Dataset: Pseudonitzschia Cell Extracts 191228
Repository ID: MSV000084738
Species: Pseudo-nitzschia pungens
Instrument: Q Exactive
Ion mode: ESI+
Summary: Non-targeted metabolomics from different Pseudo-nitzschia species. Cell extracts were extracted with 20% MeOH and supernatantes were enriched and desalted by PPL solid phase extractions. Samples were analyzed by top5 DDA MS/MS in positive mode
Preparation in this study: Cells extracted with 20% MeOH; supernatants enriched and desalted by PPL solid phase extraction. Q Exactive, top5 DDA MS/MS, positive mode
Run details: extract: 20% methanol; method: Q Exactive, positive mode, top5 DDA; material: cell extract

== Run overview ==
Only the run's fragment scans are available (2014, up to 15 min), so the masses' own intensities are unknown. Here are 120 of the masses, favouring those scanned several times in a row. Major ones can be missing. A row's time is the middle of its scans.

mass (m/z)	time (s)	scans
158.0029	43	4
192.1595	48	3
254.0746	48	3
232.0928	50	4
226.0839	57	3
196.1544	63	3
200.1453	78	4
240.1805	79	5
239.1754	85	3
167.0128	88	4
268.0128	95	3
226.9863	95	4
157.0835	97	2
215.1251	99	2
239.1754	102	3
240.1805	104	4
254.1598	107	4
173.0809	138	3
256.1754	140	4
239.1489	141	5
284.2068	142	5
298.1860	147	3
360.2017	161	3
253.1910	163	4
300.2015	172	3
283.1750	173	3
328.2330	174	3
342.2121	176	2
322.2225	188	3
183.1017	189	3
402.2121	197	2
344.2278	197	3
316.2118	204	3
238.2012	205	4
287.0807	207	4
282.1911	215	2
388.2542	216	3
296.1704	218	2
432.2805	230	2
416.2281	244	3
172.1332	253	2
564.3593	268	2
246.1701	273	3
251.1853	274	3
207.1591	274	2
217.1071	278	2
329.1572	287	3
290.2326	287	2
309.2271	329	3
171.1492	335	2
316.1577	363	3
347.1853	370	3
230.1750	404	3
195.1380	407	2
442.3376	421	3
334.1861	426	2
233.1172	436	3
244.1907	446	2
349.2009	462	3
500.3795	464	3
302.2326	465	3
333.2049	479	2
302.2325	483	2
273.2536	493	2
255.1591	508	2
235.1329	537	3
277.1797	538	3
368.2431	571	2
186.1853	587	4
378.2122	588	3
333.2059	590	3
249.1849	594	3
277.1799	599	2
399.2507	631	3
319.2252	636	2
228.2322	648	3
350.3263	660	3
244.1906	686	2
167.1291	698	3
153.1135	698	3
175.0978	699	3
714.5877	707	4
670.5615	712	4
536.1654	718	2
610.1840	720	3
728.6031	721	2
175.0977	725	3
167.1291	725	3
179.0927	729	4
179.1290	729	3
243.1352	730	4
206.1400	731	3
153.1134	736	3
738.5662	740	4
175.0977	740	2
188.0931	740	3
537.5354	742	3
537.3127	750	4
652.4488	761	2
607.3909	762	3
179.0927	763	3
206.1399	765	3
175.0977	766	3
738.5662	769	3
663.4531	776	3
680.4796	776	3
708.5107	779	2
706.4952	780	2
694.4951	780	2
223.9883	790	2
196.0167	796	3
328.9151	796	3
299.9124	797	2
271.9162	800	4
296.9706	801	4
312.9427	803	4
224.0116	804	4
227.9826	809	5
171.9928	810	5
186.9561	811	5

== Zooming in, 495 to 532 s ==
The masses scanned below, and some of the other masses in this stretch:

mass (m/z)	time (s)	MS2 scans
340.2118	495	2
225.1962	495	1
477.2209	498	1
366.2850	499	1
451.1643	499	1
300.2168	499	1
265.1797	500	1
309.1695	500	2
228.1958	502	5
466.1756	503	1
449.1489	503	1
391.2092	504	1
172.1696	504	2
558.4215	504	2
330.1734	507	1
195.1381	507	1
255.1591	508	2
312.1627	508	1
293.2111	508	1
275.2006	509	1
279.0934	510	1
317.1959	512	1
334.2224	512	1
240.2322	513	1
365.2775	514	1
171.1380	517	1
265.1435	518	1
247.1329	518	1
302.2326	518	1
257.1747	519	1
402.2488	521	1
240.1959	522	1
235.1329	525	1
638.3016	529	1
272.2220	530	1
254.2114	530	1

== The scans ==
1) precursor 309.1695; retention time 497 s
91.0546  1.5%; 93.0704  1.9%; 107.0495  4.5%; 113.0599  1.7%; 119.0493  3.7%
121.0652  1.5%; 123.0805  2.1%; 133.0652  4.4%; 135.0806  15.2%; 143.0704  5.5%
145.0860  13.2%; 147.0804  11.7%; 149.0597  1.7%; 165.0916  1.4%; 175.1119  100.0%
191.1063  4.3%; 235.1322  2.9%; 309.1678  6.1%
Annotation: Composition C17H25O5+; not identified further.
Annotated peaks: m/z 309.1678 precursor; m/z 191.1063 C12H15O2+ loss of C5H10O3; m/z 175.1119 C12H15O+ loss of C5H10O4; m/z 147.0804 C10H11O+ loss of C7H14O4; m/z 145.0860 C7H13O3+ loss of C10H12O2; m/z 143.0704 C7H11O3+ loss of C10H14O2; m/z 135.0806 C9H11O+ loss of C8H14O4; m/z 133.0652 C9H9O+ loss of C8H16O4; m/z 107.0495 C7H7O+

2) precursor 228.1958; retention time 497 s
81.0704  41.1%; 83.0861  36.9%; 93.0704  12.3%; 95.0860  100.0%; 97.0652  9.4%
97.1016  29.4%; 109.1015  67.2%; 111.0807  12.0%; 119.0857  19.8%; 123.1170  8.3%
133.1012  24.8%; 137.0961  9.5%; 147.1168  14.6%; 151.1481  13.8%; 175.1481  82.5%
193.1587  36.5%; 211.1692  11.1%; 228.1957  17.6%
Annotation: Composition C13H26NO2+; not identified further.
Annotated peaks: m/z 228.1957 precursor; m/z 211.1692 C13H23O2+ loss of NH3; m/z 193.1587 C13H21O+ loss of H2O + NH3; m/z 175.1481 C13H19+ loss of 2 H2O + NH3; m/z 151.1481 C11H19+ loss of C2H7NO2; m/z 147.1168 C11H15+; m/z 133.1012 C10H13+; m/z 123.1170 C9H15+ loss of C4H11NO2; m/z 119.0857 C9H11+; m/z 111.0807 C7H11O+ loss of C6H15NO; m/z 109.1015 C8H13+ loss of C5H13NO2; m/z 97.1016 C7H13+ loss of C6H13NO2; m/z 97.0652 C6H9O+ loss of C7H17NO; m/z 95.0860 C7H11+ loss of C6H15NO2; m/z 93.0704 C7H9+; m/z 83.0861 C6H11+ loss of C7H15NO2; m/z 81.0704 C6H9+ loss of C7H17NO2

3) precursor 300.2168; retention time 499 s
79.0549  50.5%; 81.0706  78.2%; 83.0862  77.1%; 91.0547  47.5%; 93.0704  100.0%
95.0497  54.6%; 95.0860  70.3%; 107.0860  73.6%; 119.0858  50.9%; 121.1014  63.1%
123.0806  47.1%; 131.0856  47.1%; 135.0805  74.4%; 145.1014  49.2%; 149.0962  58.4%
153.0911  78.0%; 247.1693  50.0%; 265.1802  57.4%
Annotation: Ion C16H30NO4+, likely [M+NH4]+ of C16H26O4; structure open.
Annotated peaks: m/z 265.1802 C16H25O3+ loss of H2O + NH3; m/z 247.1693 C16H23O2+ loss of 2 H2O + NH3; m/z 153.0911 C9H13O2+ loss of C7H17NO2; m/z 149.0962 C10H13O+; m/z 145.1014 C11H13+; m/z 135.0805 C9H11O+; m/z 131.0856 C10H11+; m/z 123.0806 C8H11O+ loss of C8H19NO3; m/z 121.1014 C9H13+ loss of C7H17NO4; m/z 119.0858 C9H11+; m/z 107.0860 C8H11+ loss of C8H19NO4; m/z 95.0860 C7H11+; m/z 95.0497 C6H7O+; m/z 93.0704 C7H9+; m/z 91.0547 C7H7+; m/z 83.0862 C6H11+; m/z 81.0706 C6H9+; m/z 79.0549 C6H7+

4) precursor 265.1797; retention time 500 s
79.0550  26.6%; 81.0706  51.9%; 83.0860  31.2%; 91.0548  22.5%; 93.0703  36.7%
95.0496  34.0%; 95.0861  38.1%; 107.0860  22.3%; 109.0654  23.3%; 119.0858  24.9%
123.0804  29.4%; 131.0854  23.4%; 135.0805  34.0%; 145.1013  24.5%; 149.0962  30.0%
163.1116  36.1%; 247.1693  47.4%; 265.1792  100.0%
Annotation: Elutes with scan 3, and together they fit one molecule, C16H26O4, as [M+NH4]+ there and [M+H-H2O]+ here. That would make the ion C16H25O3+.
Annotated peaks: m/z 265.1792 precursor; m/z 247.1693 C16H23O2+ loss of H2O; m/z 163.1116 C11H15O+ loss of C5H10O2; m/z 149.0962 C10H13O+ loss of C6H12O2; m/z 145.1013 C11H13+ loss of C5H12O3; m/z 135.0805 C9H11O+ loss of C7H14O2; m/z 131.0854 C10H11+ loss of C6H14O3; m/z 123.0804 C8H11O+ loss of C8H14O2; m/z 119.0858 C9H11+ loss of C7H14O3; m/z 109.0654 C7H9O+ loss of C9H16O2; m/z 107.0860 C8H11+ loss of C8H14O3; m/z 95.0861 C7H11+ loss of C9H14O3; m/z 95.0496 C6H7O+ loss of C10H18O2; m/z 93.0703 C7H9+ loss of C9H16O3; m/z 91.0548 C7H7+ loss of C9H18O3; m/z 83.0860 C6H11+ loss of C10H14O3; m/z 81.0706 C6H9+ loss of C10H16O3; m/z 79.0550 C6H7+ loss of C10H18O3

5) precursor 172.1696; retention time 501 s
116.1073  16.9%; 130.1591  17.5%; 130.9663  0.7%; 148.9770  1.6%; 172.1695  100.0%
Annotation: Ion C10H22NO+, likely [M+H]+ of C10H21NO; structure open.
Annotated peaks: m/z 172.1695 precursor; m/z 130.1591 C8H20N+ loss of C2H2O; m/z 116.1073 C6H14NO+ loss of C4H8
Chance of each structure for C10H21NO [M+H]+: N,N-Dibutylacetamide, CCCCN(CCCC)C(C)=O (0.17); not listed (0.83)

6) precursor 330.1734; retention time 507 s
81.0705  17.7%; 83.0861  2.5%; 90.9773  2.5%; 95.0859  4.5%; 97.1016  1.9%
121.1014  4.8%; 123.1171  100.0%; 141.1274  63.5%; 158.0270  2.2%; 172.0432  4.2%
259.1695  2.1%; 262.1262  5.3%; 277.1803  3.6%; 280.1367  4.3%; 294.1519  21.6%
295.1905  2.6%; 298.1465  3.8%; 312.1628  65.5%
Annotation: Ion C16H28NO4S+, likely [M+H]+ of C16H27NO4S; structure open.
Annotated peaks: m/z 312.1628 C16H26NO3S+ loss of H2O; m/z 294.1519 C16H24NO2S+ loss of 2 H2O; m/z 280.1367 C15H22NO2S+; m/z 262.1262 C15H20NOS+; m/z 172.0432 C7H10NO2S+ loss of C9H18O2; m/z 141.1274 C9H17O+ loss of C7H11NO3S; m/z 123.1171 C9H15+; m/z 121.1014 C9H13+; m/z 95.0859 C7H11+; m/z 81.0705 C6H9+

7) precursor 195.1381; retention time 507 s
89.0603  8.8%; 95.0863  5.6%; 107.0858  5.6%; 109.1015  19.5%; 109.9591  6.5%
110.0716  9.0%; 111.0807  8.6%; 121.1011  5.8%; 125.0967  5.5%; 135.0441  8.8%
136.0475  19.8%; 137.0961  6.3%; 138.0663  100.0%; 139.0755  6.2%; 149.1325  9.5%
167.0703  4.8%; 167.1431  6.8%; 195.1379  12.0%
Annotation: Composition C12H19O2+; not identified further.

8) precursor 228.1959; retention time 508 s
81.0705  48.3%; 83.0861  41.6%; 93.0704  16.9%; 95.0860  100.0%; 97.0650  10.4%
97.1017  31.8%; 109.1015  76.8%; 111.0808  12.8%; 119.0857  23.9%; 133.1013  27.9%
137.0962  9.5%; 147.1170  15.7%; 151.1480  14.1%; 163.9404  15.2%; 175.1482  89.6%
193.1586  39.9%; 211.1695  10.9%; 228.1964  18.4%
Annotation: Composition C13H26NO2+; not identified further. Likely class: Fatty Acyls.
Annotated peaks: m/z 228.1964 precursor; m/z 211.1695 C13H23O2+ loss of NH3; m/z 193.1586 C13H21O+ loss of H2O + NH3; m/z 175.1482 C13H19+ loss of 2 H2O + NH3; m/z 151.1480 C11H19+ loss of C2H7NO2; m/z 147.1170 C11H15+; m/z 133.1013 C10H13+; m/z 119.0857 C9H11+; m/z 111.0808 C7H11O+ loss of C6H15NO; m/z 109.1015 C8H13+ loss of C5H13NO2; m/z 97.1017 C7H13+ loss of C6H13NO2; m/z 97.0650 C6H9O+ loss of C7H17NO; m/z 95.0860 C7H11+ loss of C6H15NO2; m/z 93.0704 C7H9+; m/z 83.0861 C6H11+ loss of C7H15NO2; m/z 81.0705 C6H9+ loss of C7H17NO2

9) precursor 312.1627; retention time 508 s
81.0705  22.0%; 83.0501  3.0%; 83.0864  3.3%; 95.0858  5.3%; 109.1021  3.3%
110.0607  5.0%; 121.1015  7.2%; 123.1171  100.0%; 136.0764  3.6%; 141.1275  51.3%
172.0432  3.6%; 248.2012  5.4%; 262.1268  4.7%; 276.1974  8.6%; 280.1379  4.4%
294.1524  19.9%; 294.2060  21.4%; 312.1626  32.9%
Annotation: Appears at about the same time as scan 6, and the two masses fit one molecule, C16H27NO4S, as [M+H]+ there and [M+H-H2O]+ here. The ion is then C16H26NO3S+.
Annotated peaks: m/z 312.1626 precursor; m/z 294.1524 C16H24NO2S+ loss of H2O; m/z 280.1379 C15H22NO2S+ loss of CH4O; m/z 262.1268 C15H20NOS+; m/z 248.2012 C16H26NO+ loss of O2S; m/z 141.1275 C9H17O+ loss of C7H9NO2S; m/z 123.1171 C9H15+ loss of C7H11NO3S; m/z 121.1015 C9H13+ loss of C7H13NO3S; m/z 110.0607 C6H8NO+; m/z 95.0858 C7H11+; m/z 81.0705 C6H9+

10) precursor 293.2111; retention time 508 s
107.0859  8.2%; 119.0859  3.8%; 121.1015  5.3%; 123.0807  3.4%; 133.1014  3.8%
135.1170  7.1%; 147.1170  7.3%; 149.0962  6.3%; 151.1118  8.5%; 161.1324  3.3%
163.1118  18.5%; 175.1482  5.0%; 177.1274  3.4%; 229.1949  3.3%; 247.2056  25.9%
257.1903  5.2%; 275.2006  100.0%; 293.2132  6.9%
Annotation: Composition C18H29O3+; not identified further.
Annotated peaks: m/z 293.2132 precursor; m/z 275.2006 C18H27O2+ loss of H2O; m/z 257.1903 C18H25O+ loss of 2 H2O; m/z 247.2056 C17H27O+ loss of CH2O2; m/z 175.1482 C13H19+ loss of C5H10O3; m/z 163.1118 C11H15O+ loss of C7H14O2; m/z 151.1118 C10H15O+ loss of C8H14O2; m/z 149.0962 C10H13O+ loss of C8H16O2; m/z 147.1170 C11H15+ loss of C7H14O3; m/z 135.1170 C10H15+ loss of C8H14O3; m/z 121.1015 C9H13+ loss of C9H16O3; m/z 107.0859 C8H11+ loss of C10H18O3

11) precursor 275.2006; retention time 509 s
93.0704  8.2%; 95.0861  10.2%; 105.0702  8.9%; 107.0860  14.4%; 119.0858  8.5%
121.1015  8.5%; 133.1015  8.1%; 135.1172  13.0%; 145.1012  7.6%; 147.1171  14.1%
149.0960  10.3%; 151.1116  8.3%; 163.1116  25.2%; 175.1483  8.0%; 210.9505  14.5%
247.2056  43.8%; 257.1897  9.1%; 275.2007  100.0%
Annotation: Composition C18H27O2+; not identified further.
Annotated peaks: m/z 275.2007 precursor; m/z 257.1897 C18H25O+ loss of H2O; m/z 247.2056 C17H27O+ loss of CO; m/z 175.1483 C13H19+ loss of C5H8O2; m/z 163.1116 C11H15O+ loss of C7H12O; m/z 151.1116 C10H15O+ loss of C8H12O; m/z 149.0960 C10H13O+ loss of C8H14O; m/z 147.1171 C11H15+ loss of C7H12O2; m/z 145.1012 C11H13+ loss of C7H14O2; m/z 135.1172 C10H15+ loss of C8H12O2; m/z 133.1015 C10H13+ loss of C8H14O2; m/z 121.1015 C9H13+ loss of C9H14O2; m/z 119.0858 C9H11+ loss of C9H16O2; m/z 107.0860 C8H11+ loss of C10H16O2; m/z 105.0702 C8H9+ loss of C10H18O2; m/z 95.0861 C7H11+ loss of C11H16O2; m/z 93.0704 C7H9+ loss of C11H18O2

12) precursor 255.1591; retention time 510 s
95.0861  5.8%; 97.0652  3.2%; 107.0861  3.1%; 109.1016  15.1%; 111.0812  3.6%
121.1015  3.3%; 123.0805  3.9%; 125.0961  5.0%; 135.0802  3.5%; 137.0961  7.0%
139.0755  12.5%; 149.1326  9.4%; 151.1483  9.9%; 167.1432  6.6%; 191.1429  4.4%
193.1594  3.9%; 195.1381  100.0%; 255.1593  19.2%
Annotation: Composition C14H23O4+; not identified further.
Annotated peaks: m/z 255.1593 precursor; m/z 195.1381 C12H19O2+ loss of C2H4O2; m/z 191.1429 C13H19O+ loss of CH2O2 + H2O; m/z 167.1432 C11H19O+ loss of C3H4O3; m/z 151.1483 C11H19+ loss of C3H4O4; m/z 149.1326 C11H17+ loss of C3H6O4; m/z 139.0755 C8H11O2+ loss of C6H12O2; m/z 137.0961 C9H13O+ loss of C5H10O3; m/z 125.0961 C8H13O+ loss of C6H10O3; m/z 109.1016 C8H13+ loss of C6H10O4; m/z 95.0861 C7H11+ loss of C7H12O4

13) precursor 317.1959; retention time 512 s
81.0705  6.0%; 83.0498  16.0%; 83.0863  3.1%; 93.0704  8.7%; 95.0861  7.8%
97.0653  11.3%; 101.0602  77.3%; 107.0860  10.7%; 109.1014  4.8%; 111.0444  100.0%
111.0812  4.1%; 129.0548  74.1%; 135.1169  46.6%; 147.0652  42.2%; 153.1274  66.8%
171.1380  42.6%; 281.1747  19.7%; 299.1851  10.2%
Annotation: Ion C16H29O6+, likely [M+H]+ of C16H28O6; structure open.
Annotated peaks: m/z 299.1851 C16H27O5+ loss of H2O; m/z 281.1747 C16H25O4+ loss of 2 H2O; m/z 171.1380 C10H19O2+ loss of C6H10O4; m/z 153.1274 C10H17O+ loss of C6H12O5; m/z 147.0652 C6H11O4+ loss of C10H18O2; m/z 135.1169 C10H15+ loss of C6H14O6; m/z 129.0548 C6H9O3+ loss of C10H20O3; m/z 111.0812 C7H11O+; m/z 111.0444 C6H7O2+; m/z 109.1014 C8H13+; m/z 107.0860 C8H11+; m/z 101.0602 C5H9O2+; m/z 97.0653 C6H9O+; m/z 95.0861 C7H11+; m/z 93.0704 C7H9+; m/z 83.0498 C5H7O+; m/z 81.0705 C6H9+

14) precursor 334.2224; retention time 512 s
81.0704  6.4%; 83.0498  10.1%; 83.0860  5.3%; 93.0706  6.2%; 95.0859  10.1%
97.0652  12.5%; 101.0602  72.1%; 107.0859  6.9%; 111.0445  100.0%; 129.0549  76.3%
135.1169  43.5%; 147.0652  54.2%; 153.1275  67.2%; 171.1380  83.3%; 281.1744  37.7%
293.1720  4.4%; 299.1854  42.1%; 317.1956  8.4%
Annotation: Comes out with scan 13, and the two masses fit one molecule, C16H28O6, as [M+H]+ there and [M+NH4]+ here. So this ion is probably C16H32NO6+.
Annotated peaks: m/z 299.1854 C16H27O5+ loss of H2O + NH3; m/z 281.1744 C16H25O4+ loss of 2 H2O + NH3; m/z 171.1380 C10H19O2+ loss of C6H13NO4; m/z 153.1275 C10H17O+ loss of C6H15NO5; m/z 147.0652 C6H11O4+ loss of C10H21NO2; m/z 135.1169 C10H15+; m/z 129.0549 C6H9O3+; m/z 111.0445 C6H7O2+; m/z 107.0859 C8H11+; m/z 101.0602 C5H9O2+; m/z 97.0652 C6H9O+; m/z 95.0859 C7H11+; m/z 93.0706 C7H9+; m/z 83.0860 C6H11+; m/z 83.0498 C5H7O+; m/z 81.0704 C6H9+
Chance of each structure for C16H28O6 [M+NH4]+: O=C(O)CCCCCCCCCOC(=O)CCCCC(=O)O (in silico) (0.17); not listed (0.83)

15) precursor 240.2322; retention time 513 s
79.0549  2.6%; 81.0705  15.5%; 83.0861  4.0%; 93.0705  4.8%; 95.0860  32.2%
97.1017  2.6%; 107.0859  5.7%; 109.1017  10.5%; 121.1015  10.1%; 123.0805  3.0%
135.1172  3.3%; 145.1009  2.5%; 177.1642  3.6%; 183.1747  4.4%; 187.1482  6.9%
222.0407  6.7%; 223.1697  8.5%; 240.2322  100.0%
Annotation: Composition C15H30NO+; not identified further.
Annotated peaks: m/z 240.2322 precursor; m/z 183.1747 C12H23O+ loss of C3H7N; m/z 177.1642 C13H21+; m/z 123.0805 C8H11O+; m/z 121.1015 C9H13+; m/z 109.1017 C8H13+ loss of C7H17NO; m/z 107.0859 C8H11+; m/z 97.1017 C7H13+ loss of C8H17NO; m/z 95.0860 C7H11+ loss of C8H19NO; m/z 93.0705 C7H9+; m/z 83.0861 C6H11+ loss of C9H19NO; m/z 81.0705 C6H9+ loss of C9H21NO; m/z 79.0549 C6H7+

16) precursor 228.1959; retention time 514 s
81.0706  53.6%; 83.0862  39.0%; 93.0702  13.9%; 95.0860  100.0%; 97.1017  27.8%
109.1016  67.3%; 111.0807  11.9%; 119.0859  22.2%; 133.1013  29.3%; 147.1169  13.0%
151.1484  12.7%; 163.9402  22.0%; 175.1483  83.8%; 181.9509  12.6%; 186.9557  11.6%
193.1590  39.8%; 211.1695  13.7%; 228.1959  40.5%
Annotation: Composition C13H26NO2+; not identified further.
Annotated peaks: m/z 228.1959 precursor; m/z 211.1695 C13H23O2+ loss of NH3; m/z 193.1590 C13H21O+ loss of H2O + NH3; m/z 175.1483 C13H19+ loss of 2 H2O + NH3; m/z 151.1484 C11H19+ loss of C2H7NO2; m/z 147.1169 C11H15+; m/z 133.1013 C10H13+; m/z 119.0859 C9H11+; m/z 111.0807 C7H11O+ loss of C6H15NO; m/z 109.1016 C8H13+ loss of C5H13NO2; m/z 97.1017 C7H13+ loss of C6H13NO2; m/z 95.0860 C7H11+ loss of C6H15NO2; m/z 93.0702 C7H9+; m/z 83.0862 C6H11+ loss of C7H15NO2; m/z 81.0706 C6H9+ loss of C7H17NO2

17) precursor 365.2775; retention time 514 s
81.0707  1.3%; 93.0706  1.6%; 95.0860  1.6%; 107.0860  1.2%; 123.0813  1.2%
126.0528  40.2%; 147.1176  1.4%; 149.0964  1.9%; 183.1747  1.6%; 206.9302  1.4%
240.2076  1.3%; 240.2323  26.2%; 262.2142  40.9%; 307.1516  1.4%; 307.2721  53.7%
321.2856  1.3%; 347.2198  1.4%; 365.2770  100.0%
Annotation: [M+Na]+ of C19H38N2O3: Lauramidopropyl betaine, CCCCCCCCCCCC(=O)NCCC[N+](C)(C)CC(=O)[O-], or an isomer much like it.
Annotated peaks: m/z 365.2770 precursor; m/z 307.2721 C17H36N2NaO+ loss of C2H2O2; m/z 262.2142 C15H29NNaO+ loss of C4H9NO2; m/z 240.2323 C15H30NO+ loss of C4H8NNaO2; m/z 126.0528 C4H9NNaO2+

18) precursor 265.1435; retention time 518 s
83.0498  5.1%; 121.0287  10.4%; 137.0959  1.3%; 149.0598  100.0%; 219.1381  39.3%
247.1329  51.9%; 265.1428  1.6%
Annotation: Composition C15H21O4+; not identified further. Likely class: Organooxygen compounds.
Annotated peaks: m/z 265.1428 precursor; m/z 247.1329 C15H19O3+ loss of H2O; m/z 219.1381 C14H19O2+ loss of CH2O2; m/z 149.0598 C9H9O2+ loss of C6H12O2; m/z 121.0287 C7H5O2+ loss of C8H16O2; m/z 83.0498 C5H7O+ loss of C10H14O3

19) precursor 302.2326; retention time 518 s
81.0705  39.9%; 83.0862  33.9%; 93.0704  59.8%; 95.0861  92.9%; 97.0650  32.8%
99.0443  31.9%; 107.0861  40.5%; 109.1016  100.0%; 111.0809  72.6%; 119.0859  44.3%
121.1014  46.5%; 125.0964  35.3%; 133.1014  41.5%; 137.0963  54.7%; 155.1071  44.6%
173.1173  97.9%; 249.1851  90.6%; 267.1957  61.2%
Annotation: Ion C16H32NO4+, likely [M+NH4]+ of C16H28O4; structure open.
Annotated peaks: m/z 267.1957 C16H27O3+ loss of H2O + NH3; m/z 249.1851 C16H25O2+ loss of 2 H2O + NH3; m/z 173.1173 C9H17O3+ loss of C7H15NO; m/z 155.1071 C9H15O2+ loss of C7H17NO2; m/z 137.0963 C9H13O+; m/z 133.1014 C10H13+; m/z 125.0964 C8H13O+ loss of C8H19NO3; m/z 121.1014 C9H13+; m/z 119.0859 C9H11+; m/z 111.0809 C7H11O+ loss of C9H21NO3; m/z 109.1016 C8H13+ loss of C8H19NO4; m/z 107.0861 C8H11+; m/z 99.0443 C5H7O2+; m/z 97.0650 C6H9O+; m/z 95.0861 C7H11+; m/z 93.0704 C7H9+; m/z 83.0862 C6H11+; m/z 81.0705 C6H9+

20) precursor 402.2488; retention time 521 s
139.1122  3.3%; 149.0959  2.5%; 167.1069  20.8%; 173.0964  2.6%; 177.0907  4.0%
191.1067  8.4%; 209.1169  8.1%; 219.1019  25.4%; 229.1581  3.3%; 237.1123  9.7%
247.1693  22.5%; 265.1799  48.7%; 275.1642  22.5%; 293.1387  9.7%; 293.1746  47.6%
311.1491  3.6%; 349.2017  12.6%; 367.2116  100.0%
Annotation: Ion C20H36NO7+, likely [M+NH4]+ of C20H32O7; structure open.
Annotated peaks: m/z 367.2116 C20H31O6+ loss of H2O + NH3; m/z 349.2017 C20H29O5+ loss of 2 H2O + NH3; m/z 293.1746 C17H25O4+; m/z 275.1642 C17H23O3+; m/z 265.1799 C16H25O3+ loss of C4H11NO4; m/z 219.1019 C13H15O3+; m/z 209.1169 C12H17O3+ loss of C8H19NO4; m/z 191.1067 C12H15O2+; m/z 167.1069 C10H15O2+

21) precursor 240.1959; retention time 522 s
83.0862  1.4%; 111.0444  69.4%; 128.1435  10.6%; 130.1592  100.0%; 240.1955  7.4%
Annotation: Ion C14H26NO2+, likely [M+H]+ of C14H25NO2; structure open.
Annotated peaks: m/z 240.1955 precursor; m/z 130.1592 C8H20N+ loss of C6H6O2; m/z 128.1435 C8H18N+ loss of C6H8O2; m/z 111.0444 C6H7O2+ loss of C8H19N
Chance of each structure for C14H25NO2 [M+H]+: [5-[(octylamino)methyl]furan-2-yl]methanol, CCCCCCCCNCc1ccc(CO)o1 (0.45); [5-[(dibutylamino)methyl]furan-2-yl]methanol, CCCCN(CCCC)Cc1ccc(CO)o1 (0.24); [5-[[bis(2-methylpropyl)amino]methyl]furan-2-yl]methanol, CC(C)CN(Cc1ccc(CO)o1)CC(C)C (0.04); not listed (0.27)

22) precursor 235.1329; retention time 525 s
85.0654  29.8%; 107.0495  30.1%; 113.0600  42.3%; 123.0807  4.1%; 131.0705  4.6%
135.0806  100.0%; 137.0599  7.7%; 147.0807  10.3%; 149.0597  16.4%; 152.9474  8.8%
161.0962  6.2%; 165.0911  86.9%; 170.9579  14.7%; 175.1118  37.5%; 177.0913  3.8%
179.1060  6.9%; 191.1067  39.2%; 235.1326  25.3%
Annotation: Composition C14H19O3+; not identified further.
Annotated peaks: m/z 235.1326 precursor; m/z 191.1067 C12H15O2+ loss of C2H4O; m/z 175.1118 C12H15O+ loss of C2H4O2; m/z 165.0911 C10H13O2+ loss of C4H6O; m/z 161.0962 C11H13O+ loss of C3H6O2; m/z 149.0597 C9H9O2+ loss of C5H10O; m/z 147.0807 C10H11O+ loss of C4H8O2; m/z 137.0599 C8H9O2+ loss of C6H10O; m/z 135.0806 C9H11O+ loss of C5H8O2; m/z 131.0705 C6H11O3+ loss of C8H8; m/z 123.0807 C8H11O+ loss of C6H8O2; m/z 113.0600 C6H9O2+ loss of C8H10O; m/z 107.0495 C7H7O+ loss of C7H12O2; m/z 85.0654 C5H9O+ loss of C9H10O2

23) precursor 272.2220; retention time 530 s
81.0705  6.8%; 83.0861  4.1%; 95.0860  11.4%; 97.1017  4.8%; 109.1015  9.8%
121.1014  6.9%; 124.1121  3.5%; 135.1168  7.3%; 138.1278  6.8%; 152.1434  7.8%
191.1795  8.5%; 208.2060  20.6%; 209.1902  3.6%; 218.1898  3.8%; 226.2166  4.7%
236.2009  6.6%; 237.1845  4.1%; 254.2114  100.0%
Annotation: Ion C15H30NO3+, likely [M+H]+ of C15H29NO3; structure open.
Annotated peaks: m/z 254.2114 C15H28NO2+ loss of H2O; m/z 237.1845 C15H25O2+ loss of H2O + NH3; m/z 236.2009 C15H26NO+ loss of 2 H2O; m/z 226.2166 C14H28NO+ loss of CH2O2; m/z 208.2060 C14H26N+ loss of CH2O2 + H2O; m/z 191.1795 C14H23+; m/z 152.1434 C10H18N+ loss of C5H12O3; m/z 138.1278 C9H16N+ loss of C6H14O3; m/z 135.1168 C10H15+; m/z 121.1014 C9H13+; m/z 109.1015 C8H13+ loss of C7H17NO3; m/z 97.1017 C7H13+ loss of C8H17NO3; m/z 95.0860 C7H11+ loss of C8H19NO3; m/z 83.0861 C6H11+ loss of C9H19NO3; m/z 81.0705 C6H9+ loss of C9H21NO3
Chance of each structure for C15H29NO3 [M+H]+: 15-amino-15-oxopentadecanoic acid, NC(=O)CCCCCCCCCCCCCC(=O)O (in silico) (0.16); not listed (0.84)

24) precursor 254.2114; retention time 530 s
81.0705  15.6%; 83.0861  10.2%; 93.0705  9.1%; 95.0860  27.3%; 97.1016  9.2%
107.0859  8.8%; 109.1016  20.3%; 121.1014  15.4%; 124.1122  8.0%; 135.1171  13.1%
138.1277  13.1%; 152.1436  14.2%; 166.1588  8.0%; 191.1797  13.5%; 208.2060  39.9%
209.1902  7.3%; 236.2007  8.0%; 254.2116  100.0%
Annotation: Comes out with scan 23, and the two masses fit one molecule, C15H29NO3, as [M+H]+ there and [M+H-H2O]+ here. So this ion is probably C15H28NO2+.
Annotated peaks: m/z 254.2116 precursor; m/z 236.2007 C15H26NO+ loss of H2O; m/z 209.1902 C14H25O+ loss of CH3NO; m/z 208.2060 C14H26N+ loss of CH2O2; m/z 191.1797 C14H23+ loss of CH5NO2; m/z 166.1588 C11H20N+ loss of C4H8O2; m/z 152.1436 C10H18N+ loss of C5H10O2; m/z 138.1277 C9H16N+ loss of C6H12O2; m/z 135.1171 C10H15+ loss of C5H13NO2; m/z 124.1122 C8H14N+ loss of C7H14O2; m/z 121.1014 C9H13+ loss of C6H15NO2; m/z 109.1016 C8H13+ loss of C7H15NO2; m/z 107.0859 C8H11+ loss of C7H17NO2; m/z 97.1016 C7H13+ loss of C8H15NO2; m/z 95.0860 C7H11+ loss of C8H17NO2; m/z 93.0705 C7H9+ loss of C8H19NO2; m/z 83.0861 C6H11+ loss of C9H17NO2; m/z 81.0705 C6H9+ loss of C9H19NO2

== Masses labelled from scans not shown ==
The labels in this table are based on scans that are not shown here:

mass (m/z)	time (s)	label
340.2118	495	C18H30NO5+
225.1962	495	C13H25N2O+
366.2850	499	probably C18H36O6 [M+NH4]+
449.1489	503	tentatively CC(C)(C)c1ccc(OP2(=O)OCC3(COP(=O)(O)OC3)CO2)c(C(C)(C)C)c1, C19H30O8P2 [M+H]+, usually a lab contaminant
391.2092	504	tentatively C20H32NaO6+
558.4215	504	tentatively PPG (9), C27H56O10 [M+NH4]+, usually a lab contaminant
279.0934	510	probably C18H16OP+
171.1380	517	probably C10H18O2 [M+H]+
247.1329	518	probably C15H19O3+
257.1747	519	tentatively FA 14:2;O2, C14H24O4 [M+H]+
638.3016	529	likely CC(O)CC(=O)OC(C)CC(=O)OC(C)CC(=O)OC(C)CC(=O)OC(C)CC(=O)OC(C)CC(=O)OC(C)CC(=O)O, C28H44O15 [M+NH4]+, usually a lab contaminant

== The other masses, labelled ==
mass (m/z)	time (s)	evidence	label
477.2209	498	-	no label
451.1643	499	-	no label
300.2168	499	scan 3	probably C16H26O4 [M+NH4]+
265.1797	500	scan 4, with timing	probably [M+H-H2O]+ of the molecule that gives 300.2168 (C16H26O4)
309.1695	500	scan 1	C17H25O5+
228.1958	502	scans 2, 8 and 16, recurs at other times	C13H26NO2+ (perhaps background, or a peak's tail)
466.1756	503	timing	probably [M+NH4]+ of the molecule that gives 449.1489 (C19H30O8P2), usually a lab contaminant
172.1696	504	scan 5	probably C10H21NO [M+H]+
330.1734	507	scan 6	probably C16H27NO4S [M+H]+
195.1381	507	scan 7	probably C12H19O2+
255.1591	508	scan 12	C14H23O4+
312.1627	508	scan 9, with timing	probably [M+H-H2O]+ of the molecule that gives 330.1734 (C16H27NO4S)
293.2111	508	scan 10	C18H29O3+
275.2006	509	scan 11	C18H27O2+
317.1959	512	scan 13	probably C16H28O6 [M+H]+
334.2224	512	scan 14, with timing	probably [M+NH4]+ of the molecule that gives 317.1959 (C16H28O6)
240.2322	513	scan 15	C15H30NO+
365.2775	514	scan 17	Lauramidopropyl betaine or an isomer, C19H38N2O3 [M+Na]+, usually a lab contaminant
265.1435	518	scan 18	C15H21O4+
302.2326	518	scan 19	probably C16H28O4 [M+NH4]+
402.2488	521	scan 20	probably C20H32O7 [M+NH4]+
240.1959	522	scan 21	probably C14H25NO2 [M+H]+
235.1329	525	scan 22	C14H19O3+
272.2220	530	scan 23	probably C15H29NO3 [M+H]+
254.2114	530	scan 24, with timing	probably [M+H-H2O]+ of the molecule that gives 272.2220 (C15H29NO3)

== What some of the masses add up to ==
- At 499 s, 2 masses probably come from one molecule, C16H26O4: 300.2168 [M+NH4]+ and 265.1797 [M+H-H2O]+.
- At 503 s, 2 masses probably come from one molecule, tentatively CC(C)(C)c1ccc(OP2(=O)OCC3(COP(=O)(O)OC3)CO2)c(C(C)(C)C)c1 (C19H30O8P2), usually a lab contaminant: 449.1489 [M+H]+ and 466.1756 [M+NH4]+.
- At 507 s, 2 masses probably come from one molecule, C16H27NO4S: 330.1734 [M+H]+ and 312.1627 [M+H-H2O]+.
- At 512 s, 2 masses probably come from one molecule, C16H28O6: 317.1959 [M+H]+ and 334.2224 [M+NH4]+.
- At 530 s, 2 masses probably come from one molecule, C15H29NO3: 272.2220 [M+H]+ and 254.2114 [M+H-H2O]+.